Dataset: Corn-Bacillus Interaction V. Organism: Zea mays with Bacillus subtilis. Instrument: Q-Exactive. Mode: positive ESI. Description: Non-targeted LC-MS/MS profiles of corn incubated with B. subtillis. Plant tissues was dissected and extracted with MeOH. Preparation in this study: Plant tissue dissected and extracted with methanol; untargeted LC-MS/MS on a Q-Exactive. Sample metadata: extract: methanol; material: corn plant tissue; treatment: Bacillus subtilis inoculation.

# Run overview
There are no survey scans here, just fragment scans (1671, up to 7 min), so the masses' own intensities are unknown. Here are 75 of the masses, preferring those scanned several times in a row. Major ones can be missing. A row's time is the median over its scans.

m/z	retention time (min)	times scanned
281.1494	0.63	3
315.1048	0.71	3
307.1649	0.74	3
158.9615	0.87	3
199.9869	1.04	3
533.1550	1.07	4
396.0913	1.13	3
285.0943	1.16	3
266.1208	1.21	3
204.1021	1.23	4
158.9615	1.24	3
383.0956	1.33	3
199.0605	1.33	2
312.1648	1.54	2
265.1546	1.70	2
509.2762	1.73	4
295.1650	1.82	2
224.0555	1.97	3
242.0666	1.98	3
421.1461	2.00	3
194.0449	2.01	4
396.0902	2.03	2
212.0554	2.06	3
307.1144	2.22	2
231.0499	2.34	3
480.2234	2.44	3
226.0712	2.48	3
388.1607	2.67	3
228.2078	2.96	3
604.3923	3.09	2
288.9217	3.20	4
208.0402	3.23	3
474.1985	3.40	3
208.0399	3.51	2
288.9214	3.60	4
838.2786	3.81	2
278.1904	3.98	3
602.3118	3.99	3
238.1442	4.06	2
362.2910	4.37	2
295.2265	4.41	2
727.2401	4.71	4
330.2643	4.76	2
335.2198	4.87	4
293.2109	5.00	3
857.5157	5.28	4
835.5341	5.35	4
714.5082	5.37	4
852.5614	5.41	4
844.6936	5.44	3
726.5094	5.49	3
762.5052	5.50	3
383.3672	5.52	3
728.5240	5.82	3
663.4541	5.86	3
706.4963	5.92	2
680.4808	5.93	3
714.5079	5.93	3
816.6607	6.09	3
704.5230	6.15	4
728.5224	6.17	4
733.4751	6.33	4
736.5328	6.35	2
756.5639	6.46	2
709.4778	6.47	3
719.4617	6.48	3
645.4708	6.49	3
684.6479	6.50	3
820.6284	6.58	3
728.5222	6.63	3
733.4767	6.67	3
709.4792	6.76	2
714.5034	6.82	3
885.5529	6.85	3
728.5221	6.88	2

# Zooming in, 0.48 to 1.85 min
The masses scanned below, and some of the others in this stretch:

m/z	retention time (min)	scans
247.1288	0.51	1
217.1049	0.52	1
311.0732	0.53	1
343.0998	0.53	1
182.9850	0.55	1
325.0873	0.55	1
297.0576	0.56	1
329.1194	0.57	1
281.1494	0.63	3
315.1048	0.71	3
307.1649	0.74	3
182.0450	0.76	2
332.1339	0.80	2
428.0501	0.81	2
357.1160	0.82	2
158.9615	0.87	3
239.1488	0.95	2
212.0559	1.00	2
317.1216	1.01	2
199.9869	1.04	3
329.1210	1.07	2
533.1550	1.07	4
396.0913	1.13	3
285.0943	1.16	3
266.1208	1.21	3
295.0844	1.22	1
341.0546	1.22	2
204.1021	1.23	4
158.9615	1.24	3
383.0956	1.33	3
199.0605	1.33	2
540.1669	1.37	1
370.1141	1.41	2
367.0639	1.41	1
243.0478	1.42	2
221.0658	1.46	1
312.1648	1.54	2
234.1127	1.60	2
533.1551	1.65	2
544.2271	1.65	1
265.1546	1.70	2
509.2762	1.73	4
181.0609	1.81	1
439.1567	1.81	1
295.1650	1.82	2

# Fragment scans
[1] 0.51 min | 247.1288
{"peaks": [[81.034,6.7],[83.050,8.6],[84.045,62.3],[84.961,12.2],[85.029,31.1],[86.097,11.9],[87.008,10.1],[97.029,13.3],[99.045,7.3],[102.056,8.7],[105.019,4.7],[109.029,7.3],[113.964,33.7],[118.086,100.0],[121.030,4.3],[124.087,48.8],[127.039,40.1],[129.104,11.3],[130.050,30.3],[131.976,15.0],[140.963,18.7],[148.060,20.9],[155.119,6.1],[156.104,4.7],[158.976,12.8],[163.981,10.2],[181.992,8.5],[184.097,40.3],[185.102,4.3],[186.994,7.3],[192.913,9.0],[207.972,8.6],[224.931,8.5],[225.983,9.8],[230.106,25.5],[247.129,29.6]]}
Ion C10H19N2O5+, likely [M+H]+ of C10H18N2O5; structure open. A better scan would help confirm this. Confidence 0.92.
Peaks: m/z 81.034 C5H5O+ (C5H14N2O4 lost) | m/z 83.050 C5H7O+ (C5H12N2O4 lost) | m/z 84.045 C4H6NO+ (C6H13NO4 lost) | m/z 85.029 C4H5O2+ (C6H14N2O3 lost) | m/z 86.097 C5H12N+ (C5H7NO5 lost) | m/z 87.008 C3H3O3+ (C7H16N2O2 lost) | m/z 97.029 C5H5O2+ (C5H14N2O3 lost) | m/z 99.045 C5H7O2+ (C5H12N2O3 lost) | m/z 102.056 C4H8NO2+ (C6H11NO3 lost) | m/z 105.019 C3H5O4+ (C7H14N2O lost) | m/z 109.029 C6H5O2+ | m/z 118.086 C5H12NO2+ (C5H7NO3 lost) | m/z 127.039 C6H7O3+ (C4H12N2O2 lost) | m/z 130.050 C5H8NO3+ (C5H11NO2 lost) | m/z 148.060 C5H10NO4+ (C5H9NO lost) | m/z 155.119 C8H15N2O+ (C2H4O4 lost) | m/z 184.097 C9H14NO3+ (CH5NO2 lost) | m/z 247.129 precursor
Candidates for C10H18N2O5 [M+H]+, with the chance of each: gamma-glutamylvaline, CC(C)C(NC(=O)CCC(N)C(=O)O)C(=O)O, p=19% | 2-amino-5-[[(1S)-1-carboxybutyl]amino]-5-oxopentanoic acid, CCCC(NC(=O)CCC(N)C(=O)O)C(=O)O, p=13% | none of these, p=68%

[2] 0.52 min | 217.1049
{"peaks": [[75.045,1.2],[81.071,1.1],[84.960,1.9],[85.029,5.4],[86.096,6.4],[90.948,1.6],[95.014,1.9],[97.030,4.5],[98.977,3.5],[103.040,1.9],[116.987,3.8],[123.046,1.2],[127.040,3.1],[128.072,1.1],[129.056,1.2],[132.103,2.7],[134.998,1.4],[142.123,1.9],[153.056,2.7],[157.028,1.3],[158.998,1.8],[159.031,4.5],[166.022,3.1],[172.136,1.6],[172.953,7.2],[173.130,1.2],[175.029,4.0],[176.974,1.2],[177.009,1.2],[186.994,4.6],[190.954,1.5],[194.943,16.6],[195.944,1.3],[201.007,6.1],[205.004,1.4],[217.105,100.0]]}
Likely inorganic or metal-containing ion. A better scan would help confirm this. Confidence 0.78.

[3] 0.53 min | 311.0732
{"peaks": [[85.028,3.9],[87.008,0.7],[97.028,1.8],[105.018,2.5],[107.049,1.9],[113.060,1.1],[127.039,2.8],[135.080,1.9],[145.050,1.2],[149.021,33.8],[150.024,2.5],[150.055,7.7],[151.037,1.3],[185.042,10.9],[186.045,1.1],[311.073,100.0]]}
Ion formula probably C12H16NaO8+. May be an in-source fragment. Confidence 0.51.
Peaks: m/z 85.028 C4H5O2+ | m/z 97.028 C5H5O2+ | m/z 105.018 C3H5O4+ | m/z 107.049 C7H7O+ | m/z 127.039 C6H7O3+ (C6H9NaO5 lost) | m/z 135.080 C9H11O+ (C3H5NaO7 lost) | m/z 149.021 C6H6NaO3+ (C6H10O5 lost) | m/z 185.042 C6H10NaO5+ (C6H6O3 lost) | m/z 311.073 precursor

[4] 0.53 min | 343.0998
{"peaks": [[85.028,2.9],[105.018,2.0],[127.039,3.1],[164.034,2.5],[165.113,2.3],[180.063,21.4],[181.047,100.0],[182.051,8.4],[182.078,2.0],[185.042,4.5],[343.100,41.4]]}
Ion formula probably C13H20NaO9+. Confidence 0.65.
Peaks: m/z 181.047 C7H10NaO4+ (C6H10O5 lost) | m/z 185.042 C6H10NaO5+ (C7H10O4 lost) | m/z 343.100 precursor

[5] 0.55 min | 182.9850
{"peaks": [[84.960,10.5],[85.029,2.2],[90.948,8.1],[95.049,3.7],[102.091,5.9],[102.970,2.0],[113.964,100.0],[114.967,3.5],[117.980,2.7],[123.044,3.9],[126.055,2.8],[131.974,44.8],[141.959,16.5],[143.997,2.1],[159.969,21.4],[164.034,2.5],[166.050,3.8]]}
Likely inorganic or metal-containing ion. Confidence 0.80.

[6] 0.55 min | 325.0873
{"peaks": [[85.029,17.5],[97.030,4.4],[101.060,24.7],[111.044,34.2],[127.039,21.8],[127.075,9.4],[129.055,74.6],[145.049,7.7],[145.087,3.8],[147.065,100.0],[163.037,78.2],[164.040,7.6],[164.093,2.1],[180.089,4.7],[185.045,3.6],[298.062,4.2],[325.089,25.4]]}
Low-mass fragments fit 101.060 C5H9O2+, 85.029 C4H5O2+.

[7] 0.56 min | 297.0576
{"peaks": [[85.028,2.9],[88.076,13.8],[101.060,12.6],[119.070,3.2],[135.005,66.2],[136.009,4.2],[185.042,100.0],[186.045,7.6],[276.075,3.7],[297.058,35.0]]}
Ion formula probably C11H14NaO8+. Confidence 0.66.
Peaks: m/z 101.060 C5H9O2+ (C6H5NaO6 lost) | m/z 135.005 C5H4NaO3+ (C6H10O5 lost) | m/z 185.042 C6H10NaO5+ (C5H4O3 lost) | m/z 297.058 precursor
Candidates for C11H14O8 [M+Na]+, with the chance of each: O=C(OC1OC(CO)C(O)C(O)C1O)c1ccco1 (in silico), p=13% | Erigeroside, O=c1ccocc1OC1OC(CO)C(O)C(O)C1O, p=3% | none of these, p=84%

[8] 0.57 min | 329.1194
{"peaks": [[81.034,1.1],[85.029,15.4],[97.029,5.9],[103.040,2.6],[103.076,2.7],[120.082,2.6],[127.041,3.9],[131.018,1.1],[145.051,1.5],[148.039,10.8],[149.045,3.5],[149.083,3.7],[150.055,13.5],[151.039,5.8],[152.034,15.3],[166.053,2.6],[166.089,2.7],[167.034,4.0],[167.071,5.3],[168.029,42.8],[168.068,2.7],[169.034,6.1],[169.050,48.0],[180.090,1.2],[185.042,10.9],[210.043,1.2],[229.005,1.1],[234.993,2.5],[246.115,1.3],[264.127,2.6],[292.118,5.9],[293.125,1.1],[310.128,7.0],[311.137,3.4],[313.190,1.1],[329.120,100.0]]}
Ion formula probably C13H22NaO8+.

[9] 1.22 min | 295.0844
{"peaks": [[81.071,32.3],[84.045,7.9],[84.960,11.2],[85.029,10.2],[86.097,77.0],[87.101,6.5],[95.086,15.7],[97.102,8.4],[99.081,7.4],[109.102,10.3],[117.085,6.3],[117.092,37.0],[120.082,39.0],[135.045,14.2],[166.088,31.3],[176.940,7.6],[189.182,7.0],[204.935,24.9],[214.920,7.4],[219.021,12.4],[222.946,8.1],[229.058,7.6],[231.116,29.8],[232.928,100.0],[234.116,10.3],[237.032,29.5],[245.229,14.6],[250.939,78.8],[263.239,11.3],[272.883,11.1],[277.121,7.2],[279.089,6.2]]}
Low-mass fragments fit 109.102 C8H13+, 99.081 C6H11O+, 95.086 C7H11+, 86.097 C5H12N+, 85.029 C4H5O2+, 84.045 C4H6NO+, 81.071 C6H9+. Often a marker: 86.097 (leucine or isoleucine immonium); isomers are possible.

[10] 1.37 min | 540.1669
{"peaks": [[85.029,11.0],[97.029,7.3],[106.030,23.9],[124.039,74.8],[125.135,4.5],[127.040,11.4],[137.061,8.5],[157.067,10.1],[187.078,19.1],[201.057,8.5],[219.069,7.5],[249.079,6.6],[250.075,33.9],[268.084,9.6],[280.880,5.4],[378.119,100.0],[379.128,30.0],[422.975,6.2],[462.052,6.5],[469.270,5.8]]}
Low-mass fragments fit 124.039 C6H6NO2+, 85.029 C4H5O2+.

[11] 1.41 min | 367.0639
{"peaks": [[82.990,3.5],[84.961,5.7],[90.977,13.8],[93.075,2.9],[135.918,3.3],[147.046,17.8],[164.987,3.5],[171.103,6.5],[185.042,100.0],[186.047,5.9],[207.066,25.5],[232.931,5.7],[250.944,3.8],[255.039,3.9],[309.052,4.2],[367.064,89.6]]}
Ion C14H16NaO10+, likely [M+Na]+ of C14H16O10; structure open. A better scan would help confirm this. Confidence 0.90.
Peaks: m/z 185.042 C6H10NaO5+ (C8H6O5 lost) | m/z 207.066 C11H11O4+ (C3H5NaO6 lost) | m/z 367.064 precursor

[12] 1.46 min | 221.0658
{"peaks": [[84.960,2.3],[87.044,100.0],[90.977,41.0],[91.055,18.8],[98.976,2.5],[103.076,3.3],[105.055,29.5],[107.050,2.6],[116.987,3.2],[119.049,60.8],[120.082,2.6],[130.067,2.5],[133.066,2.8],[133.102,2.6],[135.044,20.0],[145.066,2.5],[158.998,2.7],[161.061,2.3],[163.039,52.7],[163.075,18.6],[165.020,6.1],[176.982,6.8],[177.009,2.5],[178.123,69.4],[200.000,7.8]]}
Composition C8H13O7+; not identified further. Another ion of the same compound would help confirm this.

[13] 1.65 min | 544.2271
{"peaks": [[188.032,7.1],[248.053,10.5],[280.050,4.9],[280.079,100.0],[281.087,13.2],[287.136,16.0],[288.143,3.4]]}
Ranked ion formulas (unconfirmed): C25H35N3NaO9+ 0.20.

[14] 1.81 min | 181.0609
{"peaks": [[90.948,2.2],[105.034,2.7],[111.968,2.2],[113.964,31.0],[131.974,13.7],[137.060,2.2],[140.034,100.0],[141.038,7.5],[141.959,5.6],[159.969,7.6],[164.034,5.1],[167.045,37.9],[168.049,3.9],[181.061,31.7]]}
Composition C8H9N2O3+; not identified further. Confidence 0.98.
Peaks: m/z 140.034 C6H6NO3+ (C2H3N lost) | m/z 164.034 C8H6NO3+ (NH3 lost) | m/z 167.045 C7H7N2O3+ (CH2 lost) | m/z 181.061 precursor

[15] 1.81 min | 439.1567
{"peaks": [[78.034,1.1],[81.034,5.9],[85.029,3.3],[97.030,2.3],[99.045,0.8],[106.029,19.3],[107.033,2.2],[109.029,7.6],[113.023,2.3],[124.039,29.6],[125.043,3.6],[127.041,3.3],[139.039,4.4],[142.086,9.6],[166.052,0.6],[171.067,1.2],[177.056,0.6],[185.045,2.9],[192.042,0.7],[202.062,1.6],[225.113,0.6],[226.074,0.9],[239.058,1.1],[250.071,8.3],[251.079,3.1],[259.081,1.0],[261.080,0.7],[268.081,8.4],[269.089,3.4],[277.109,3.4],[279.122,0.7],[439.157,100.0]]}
Composition C16H27N2O12+; not identified further. Another ion of the same compound would help confirm this. Confidence 0.91.
Peaks: m/z 81.034 C5H5O+ | m/z 85.029 C4H5O2+ | m/z 106.029 C6H4NO+ | m/z 109.029 C6H5O2+ | m/z 113.023 C5H5O3+ | m/z 124.039 C6H6NO2+ | m/z 139.039 C7H7O3+ | m/z 142.086 C7H12NO2+ | m/z 185.045 C8H9O5+ | m/z 269.089 C12H15NO6+• | m/z 439.157 precursor

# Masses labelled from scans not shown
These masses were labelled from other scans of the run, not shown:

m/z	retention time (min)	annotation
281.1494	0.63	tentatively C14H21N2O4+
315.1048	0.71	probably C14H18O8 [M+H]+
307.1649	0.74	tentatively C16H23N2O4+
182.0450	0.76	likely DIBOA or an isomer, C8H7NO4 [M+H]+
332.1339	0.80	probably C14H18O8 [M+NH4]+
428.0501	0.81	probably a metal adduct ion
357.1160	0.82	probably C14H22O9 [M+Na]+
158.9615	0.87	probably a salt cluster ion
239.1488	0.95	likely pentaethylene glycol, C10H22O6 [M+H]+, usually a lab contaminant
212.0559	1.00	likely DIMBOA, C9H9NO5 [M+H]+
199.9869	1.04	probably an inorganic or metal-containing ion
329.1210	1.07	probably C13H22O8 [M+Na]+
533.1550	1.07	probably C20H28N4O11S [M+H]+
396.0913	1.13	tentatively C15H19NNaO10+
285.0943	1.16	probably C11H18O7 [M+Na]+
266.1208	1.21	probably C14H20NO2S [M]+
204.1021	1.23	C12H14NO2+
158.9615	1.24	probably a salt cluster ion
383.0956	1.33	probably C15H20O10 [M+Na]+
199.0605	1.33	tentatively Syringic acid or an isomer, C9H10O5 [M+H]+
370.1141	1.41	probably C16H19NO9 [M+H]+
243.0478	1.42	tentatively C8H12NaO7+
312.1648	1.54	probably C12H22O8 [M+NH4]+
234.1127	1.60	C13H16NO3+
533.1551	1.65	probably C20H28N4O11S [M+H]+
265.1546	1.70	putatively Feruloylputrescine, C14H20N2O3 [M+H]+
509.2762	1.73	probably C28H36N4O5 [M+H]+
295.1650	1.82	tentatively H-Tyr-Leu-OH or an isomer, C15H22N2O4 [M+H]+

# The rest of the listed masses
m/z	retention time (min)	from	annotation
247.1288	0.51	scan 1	probably C10H18N2O5 [M+H]+
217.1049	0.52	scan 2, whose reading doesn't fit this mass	unknown
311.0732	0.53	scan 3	tentatively C12H16NaO8+
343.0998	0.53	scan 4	tentatively C13H20NaO9+
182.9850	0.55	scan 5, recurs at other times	probably an inorganic or metal-containing ion (perhaps background, or a peak's tail)
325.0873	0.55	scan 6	unknown
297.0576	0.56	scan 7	tentatively C11H14NaO8+
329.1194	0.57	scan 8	tentatively C13H22NaO8+
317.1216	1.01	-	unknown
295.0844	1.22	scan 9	unknown
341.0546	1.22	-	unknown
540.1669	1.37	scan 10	unknown
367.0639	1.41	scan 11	probably C14H16O10 [M+Na]+
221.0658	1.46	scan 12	probably C8H13O7+
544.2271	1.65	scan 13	unknown
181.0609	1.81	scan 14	C8H9N2O3+
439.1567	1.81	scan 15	probably C16H27N2O12+